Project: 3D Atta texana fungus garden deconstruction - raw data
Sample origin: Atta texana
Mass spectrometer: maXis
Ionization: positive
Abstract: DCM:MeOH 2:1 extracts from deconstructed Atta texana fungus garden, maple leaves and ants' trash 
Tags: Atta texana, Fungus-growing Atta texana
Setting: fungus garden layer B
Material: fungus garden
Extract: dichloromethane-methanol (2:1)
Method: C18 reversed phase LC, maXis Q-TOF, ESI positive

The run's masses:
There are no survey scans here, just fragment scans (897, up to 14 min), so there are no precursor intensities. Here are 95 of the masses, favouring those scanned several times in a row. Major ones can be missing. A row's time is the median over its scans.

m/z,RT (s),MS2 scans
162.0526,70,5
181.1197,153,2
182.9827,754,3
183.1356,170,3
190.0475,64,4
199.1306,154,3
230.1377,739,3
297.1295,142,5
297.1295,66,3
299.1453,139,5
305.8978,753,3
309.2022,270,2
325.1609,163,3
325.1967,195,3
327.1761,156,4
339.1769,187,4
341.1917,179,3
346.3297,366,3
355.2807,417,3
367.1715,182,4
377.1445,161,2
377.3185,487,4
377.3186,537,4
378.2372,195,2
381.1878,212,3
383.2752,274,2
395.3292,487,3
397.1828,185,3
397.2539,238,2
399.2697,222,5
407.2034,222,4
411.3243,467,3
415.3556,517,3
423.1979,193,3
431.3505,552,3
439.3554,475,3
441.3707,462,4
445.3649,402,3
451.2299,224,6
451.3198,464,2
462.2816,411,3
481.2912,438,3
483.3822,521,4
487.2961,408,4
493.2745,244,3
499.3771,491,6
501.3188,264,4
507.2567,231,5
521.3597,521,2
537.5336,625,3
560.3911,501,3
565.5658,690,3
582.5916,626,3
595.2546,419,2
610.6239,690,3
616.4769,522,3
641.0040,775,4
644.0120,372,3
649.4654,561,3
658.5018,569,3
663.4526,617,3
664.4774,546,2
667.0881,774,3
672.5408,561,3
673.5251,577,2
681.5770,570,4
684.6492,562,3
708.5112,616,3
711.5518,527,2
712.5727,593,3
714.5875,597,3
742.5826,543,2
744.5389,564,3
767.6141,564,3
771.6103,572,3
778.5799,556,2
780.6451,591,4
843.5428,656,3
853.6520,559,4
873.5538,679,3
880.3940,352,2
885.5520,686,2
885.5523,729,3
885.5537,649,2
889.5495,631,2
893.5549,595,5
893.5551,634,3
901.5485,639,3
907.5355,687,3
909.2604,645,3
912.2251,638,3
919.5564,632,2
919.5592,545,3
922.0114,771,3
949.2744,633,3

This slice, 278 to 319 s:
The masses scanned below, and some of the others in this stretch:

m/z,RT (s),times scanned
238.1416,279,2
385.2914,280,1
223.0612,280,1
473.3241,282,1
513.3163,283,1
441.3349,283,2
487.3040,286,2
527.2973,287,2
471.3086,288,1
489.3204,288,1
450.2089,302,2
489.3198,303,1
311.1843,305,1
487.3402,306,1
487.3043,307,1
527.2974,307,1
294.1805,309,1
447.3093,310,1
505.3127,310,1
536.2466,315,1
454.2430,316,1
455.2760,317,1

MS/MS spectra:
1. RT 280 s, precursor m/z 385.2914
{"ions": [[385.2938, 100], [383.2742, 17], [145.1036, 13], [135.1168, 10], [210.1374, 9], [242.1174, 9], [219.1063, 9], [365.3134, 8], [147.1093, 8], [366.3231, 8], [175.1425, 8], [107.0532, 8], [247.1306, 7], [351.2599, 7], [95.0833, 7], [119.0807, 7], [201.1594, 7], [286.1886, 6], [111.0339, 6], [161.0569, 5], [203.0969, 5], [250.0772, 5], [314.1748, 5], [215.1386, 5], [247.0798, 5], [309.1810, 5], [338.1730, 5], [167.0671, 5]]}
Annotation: By mass alone: 135.1168 C10H15+, 119.0807 C4H11N2O2+. No confident formula. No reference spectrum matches.

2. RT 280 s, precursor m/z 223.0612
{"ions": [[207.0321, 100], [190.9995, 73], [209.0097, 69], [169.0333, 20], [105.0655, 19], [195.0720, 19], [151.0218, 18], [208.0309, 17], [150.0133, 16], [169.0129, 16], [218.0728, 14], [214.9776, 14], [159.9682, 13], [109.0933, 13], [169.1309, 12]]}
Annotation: Reads as metal adduct ion.

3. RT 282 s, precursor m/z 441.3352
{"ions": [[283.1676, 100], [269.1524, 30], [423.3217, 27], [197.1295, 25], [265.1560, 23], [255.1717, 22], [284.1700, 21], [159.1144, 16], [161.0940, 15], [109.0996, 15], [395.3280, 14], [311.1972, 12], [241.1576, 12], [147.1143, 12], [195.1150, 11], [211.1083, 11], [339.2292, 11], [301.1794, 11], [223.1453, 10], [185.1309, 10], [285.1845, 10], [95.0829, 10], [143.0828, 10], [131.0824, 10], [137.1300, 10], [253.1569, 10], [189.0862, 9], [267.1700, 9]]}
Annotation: Ion formula probably C29H45O3+. This scan alone may not settle the call.

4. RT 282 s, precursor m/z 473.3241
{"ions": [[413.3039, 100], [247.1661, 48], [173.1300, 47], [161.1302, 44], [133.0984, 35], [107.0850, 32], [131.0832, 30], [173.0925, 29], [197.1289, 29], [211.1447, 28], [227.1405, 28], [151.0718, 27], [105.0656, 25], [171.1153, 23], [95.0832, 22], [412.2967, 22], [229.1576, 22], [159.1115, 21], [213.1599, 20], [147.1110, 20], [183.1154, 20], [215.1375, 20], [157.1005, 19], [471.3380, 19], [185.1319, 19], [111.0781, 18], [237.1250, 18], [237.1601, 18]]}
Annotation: Ion formula C29H45O5+; adduct and structure open. Some main peaks are unassigned, so the spectrum may be mixed.

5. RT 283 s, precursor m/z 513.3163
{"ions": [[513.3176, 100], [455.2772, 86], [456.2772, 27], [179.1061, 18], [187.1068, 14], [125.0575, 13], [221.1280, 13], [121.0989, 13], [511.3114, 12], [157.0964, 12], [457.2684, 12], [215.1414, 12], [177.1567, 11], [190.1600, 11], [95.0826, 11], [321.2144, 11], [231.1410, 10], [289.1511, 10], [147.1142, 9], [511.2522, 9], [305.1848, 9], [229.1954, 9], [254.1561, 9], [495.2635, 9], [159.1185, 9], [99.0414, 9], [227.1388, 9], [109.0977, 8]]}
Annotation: Ion formula probably C29H46NaO6+. This scan alone may not settle the call.

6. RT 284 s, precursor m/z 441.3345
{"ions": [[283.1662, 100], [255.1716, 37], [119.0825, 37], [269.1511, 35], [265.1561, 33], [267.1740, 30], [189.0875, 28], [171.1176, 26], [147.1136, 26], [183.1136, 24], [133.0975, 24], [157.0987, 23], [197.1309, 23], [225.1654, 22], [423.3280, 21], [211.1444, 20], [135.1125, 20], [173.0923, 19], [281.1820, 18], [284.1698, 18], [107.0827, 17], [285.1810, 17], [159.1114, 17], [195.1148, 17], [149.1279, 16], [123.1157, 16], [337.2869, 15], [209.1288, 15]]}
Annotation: Ion formula probably C29H45O3+. This scan alone may not settle the call. Some main peaks are unassigned, so the spectrum may be mixed.

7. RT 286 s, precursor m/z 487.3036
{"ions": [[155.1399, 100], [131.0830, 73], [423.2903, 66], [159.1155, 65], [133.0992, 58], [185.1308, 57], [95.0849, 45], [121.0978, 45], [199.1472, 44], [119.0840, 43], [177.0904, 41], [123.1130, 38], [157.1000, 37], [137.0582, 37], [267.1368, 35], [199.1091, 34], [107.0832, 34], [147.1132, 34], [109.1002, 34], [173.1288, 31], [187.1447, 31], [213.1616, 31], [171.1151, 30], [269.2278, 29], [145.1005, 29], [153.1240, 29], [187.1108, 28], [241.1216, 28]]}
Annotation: Ion formula C29H43O6+; adduct and structure open. This scan alone may not settle the call. Some main peaks are unassigned, so the spectrum may be mixed.

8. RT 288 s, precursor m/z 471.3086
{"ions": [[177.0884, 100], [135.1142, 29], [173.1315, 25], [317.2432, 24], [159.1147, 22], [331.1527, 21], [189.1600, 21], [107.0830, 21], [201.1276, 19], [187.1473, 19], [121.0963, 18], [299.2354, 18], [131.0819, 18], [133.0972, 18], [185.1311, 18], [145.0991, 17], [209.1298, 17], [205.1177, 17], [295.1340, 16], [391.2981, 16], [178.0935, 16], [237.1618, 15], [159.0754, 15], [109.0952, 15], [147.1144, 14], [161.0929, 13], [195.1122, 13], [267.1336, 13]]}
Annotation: Ion formula probably C29H43O5+. This scan alone may not settle the call. Some main peaks are unassigned, so the spectrum may be mixed.

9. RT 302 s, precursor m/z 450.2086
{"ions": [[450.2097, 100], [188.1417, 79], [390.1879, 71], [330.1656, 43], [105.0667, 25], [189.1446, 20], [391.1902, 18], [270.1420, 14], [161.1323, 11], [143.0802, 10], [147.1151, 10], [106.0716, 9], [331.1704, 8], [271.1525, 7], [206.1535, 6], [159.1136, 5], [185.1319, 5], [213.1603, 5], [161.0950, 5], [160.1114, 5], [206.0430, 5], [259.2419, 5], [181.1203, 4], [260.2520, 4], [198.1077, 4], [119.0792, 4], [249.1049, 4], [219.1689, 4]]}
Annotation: Precursor loses C2H4O2 to 390.1879. By mass alone: 161.1323 C12H17+, 160.1114 C11H14N+. No confident formula. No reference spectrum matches.

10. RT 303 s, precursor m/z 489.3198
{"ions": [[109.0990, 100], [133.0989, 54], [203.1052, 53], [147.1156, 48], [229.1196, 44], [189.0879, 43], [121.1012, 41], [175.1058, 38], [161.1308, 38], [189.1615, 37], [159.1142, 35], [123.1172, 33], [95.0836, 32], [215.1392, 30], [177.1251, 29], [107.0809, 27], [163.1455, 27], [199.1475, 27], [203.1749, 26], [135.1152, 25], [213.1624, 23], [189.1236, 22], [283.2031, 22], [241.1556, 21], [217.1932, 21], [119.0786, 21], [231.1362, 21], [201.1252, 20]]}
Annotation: Ion formula probably C27H46NaO6+. This scan alone may not settle the call.
Peaks: m/z 121.1012 C9H13+; m/z 123.1172 C9H15+; m/z 177.1251 C10H18NaO+; m/z 189.0879 C10H14NaO2+; m/z 199.1475 C15H19+; m/z 201.1252 C12H18NaO+; m/z 229.1196 C13H18NaO2+; m/z 231.1362 C13H20NaO2+; m/z 241.1556 C15H22NaO+; m/z 283.2031 C18H28NaO+

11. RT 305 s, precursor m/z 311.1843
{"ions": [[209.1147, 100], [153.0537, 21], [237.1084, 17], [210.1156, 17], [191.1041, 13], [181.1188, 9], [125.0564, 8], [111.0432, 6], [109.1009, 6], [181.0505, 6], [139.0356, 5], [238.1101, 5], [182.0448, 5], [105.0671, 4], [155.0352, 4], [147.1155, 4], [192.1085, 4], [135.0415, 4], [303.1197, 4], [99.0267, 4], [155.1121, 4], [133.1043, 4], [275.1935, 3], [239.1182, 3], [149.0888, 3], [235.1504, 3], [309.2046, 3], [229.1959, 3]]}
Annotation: Ion formula probably C17H27O5+. This scan alone may not settle the call. Some main peaks are unassigned, so the spectrum may be mixed.

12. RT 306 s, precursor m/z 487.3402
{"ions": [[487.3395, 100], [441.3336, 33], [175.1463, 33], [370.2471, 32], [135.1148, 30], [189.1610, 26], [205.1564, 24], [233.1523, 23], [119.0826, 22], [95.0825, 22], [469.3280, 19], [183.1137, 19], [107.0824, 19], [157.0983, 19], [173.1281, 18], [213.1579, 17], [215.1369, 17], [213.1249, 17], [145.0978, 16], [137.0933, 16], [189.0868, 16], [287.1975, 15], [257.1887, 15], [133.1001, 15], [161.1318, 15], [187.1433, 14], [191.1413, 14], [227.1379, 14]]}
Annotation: Ion formula C30H47O5+; adduct and structure open. Some main peaks are unassigned, so the spectrum may be mixed.

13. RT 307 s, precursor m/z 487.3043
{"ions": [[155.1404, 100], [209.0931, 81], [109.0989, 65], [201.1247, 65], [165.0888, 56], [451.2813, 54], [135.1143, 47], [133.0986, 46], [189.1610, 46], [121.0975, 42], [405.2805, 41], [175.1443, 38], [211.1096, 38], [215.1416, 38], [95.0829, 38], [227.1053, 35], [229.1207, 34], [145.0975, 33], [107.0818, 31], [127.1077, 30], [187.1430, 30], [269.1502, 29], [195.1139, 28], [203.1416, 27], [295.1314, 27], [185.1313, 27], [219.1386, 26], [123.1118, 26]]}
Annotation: Ion formula probably C29H43O6+. This scan alone may not settle the call. Some main peaks are unassigned, so the spectrum may be mixed.

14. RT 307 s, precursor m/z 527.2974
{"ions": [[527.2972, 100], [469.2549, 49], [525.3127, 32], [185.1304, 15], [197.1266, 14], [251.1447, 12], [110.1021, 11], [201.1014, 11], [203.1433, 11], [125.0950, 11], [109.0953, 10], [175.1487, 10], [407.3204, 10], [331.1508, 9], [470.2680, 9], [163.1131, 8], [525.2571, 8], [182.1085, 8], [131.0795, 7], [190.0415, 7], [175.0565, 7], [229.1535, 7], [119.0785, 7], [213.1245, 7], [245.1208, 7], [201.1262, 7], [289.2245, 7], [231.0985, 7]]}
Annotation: Ion formula probably C29H44NaO7+.

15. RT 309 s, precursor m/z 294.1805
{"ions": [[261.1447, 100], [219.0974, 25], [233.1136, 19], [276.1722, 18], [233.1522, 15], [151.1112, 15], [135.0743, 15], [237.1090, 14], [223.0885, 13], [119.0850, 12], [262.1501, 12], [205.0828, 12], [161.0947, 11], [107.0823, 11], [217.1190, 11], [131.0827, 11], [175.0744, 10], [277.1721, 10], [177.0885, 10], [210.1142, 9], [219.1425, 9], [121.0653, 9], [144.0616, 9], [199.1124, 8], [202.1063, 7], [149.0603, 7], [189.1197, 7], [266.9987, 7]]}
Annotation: By mass alone: 121.0653 C8H9O+, 119.0850 C9H11+. No confident formula. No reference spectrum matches.

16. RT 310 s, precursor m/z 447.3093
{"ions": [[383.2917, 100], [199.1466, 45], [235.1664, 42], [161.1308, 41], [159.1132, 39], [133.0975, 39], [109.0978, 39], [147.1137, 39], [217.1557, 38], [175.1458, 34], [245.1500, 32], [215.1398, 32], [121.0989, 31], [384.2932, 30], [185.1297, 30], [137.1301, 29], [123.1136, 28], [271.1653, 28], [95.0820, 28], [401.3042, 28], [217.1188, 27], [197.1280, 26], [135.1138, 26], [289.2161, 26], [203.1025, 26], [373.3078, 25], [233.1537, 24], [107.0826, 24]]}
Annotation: Ion formula C27H43O5+; adduct and structure open. This scan alone may not settle the call. Some main peaks are unassigned, so the spectrum may be mixed.

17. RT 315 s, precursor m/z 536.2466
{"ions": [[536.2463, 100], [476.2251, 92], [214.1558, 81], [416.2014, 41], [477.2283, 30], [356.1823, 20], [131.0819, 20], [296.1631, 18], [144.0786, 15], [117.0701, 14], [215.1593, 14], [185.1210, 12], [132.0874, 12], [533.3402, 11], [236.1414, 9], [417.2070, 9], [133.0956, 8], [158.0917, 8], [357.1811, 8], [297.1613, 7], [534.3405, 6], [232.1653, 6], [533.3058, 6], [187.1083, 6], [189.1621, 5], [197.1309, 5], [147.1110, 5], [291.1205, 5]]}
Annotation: Precursor loses C2H4O2 to 476.2251, C6H12O6 to 356.1823. By mass alone: 158.0917 C6H12N3O2+, 117.0701 C9H9+. No confident formula. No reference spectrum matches.

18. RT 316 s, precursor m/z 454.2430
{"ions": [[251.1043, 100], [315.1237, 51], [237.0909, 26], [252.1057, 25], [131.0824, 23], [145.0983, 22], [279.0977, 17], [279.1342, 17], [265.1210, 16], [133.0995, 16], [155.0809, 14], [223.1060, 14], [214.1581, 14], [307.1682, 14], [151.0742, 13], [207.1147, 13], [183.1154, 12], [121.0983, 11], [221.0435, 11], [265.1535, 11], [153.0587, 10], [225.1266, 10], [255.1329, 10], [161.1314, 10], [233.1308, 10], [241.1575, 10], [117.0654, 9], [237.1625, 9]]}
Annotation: Ion formula probably C23H36NO8+. This scan alone may not settle the call. Some main peaks are unassigned, so the spectrum may be mixed.

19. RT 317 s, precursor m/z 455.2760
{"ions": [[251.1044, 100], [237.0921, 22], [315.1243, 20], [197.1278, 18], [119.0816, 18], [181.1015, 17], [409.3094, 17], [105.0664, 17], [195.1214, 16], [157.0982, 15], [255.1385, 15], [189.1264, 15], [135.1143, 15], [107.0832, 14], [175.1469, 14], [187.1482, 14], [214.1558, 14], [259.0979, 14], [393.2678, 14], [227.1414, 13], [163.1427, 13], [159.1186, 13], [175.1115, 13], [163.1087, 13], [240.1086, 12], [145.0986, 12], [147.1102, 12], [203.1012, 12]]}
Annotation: Ion formula probably C26H40NaO5+.

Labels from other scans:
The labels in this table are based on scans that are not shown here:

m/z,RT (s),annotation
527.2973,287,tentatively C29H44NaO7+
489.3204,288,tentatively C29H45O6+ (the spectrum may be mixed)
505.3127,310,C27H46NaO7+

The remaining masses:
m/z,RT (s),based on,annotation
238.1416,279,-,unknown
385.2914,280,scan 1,unknown
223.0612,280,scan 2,probably a metal adduct ion
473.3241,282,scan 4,probably C29H45O5+ (the spectrum may be mixed)
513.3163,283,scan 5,tentatively C29H46NaO6+
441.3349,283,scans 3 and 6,tentatively C29H45O3+
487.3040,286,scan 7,probably C29H43O6+ (the spectrum may be mixed)
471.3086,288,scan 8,tentatively C29H43O5+ (the spectrum may be mixed)
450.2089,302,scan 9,unknown
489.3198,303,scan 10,tentatively C27H46NaO6+
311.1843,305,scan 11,tentatively C17H27O5+ (the spectrum may be mixed)
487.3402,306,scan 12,probably C30H47O5+ (the spectrum may be mixed)
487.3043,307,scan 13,tentatively C29H43O6+ (the spectrum may be mixed)
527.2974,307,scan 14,tentatively C29H44NaO7+
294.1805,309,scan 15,unknown
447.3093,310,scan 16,probably C27H43O5+ (the spectrum may be mixed)
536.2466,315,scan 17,unknown
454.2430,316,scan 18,tentatively C23H36NO8+ (the spectrum may be mixed)
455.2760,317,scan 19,tentatively C26H40NaO5+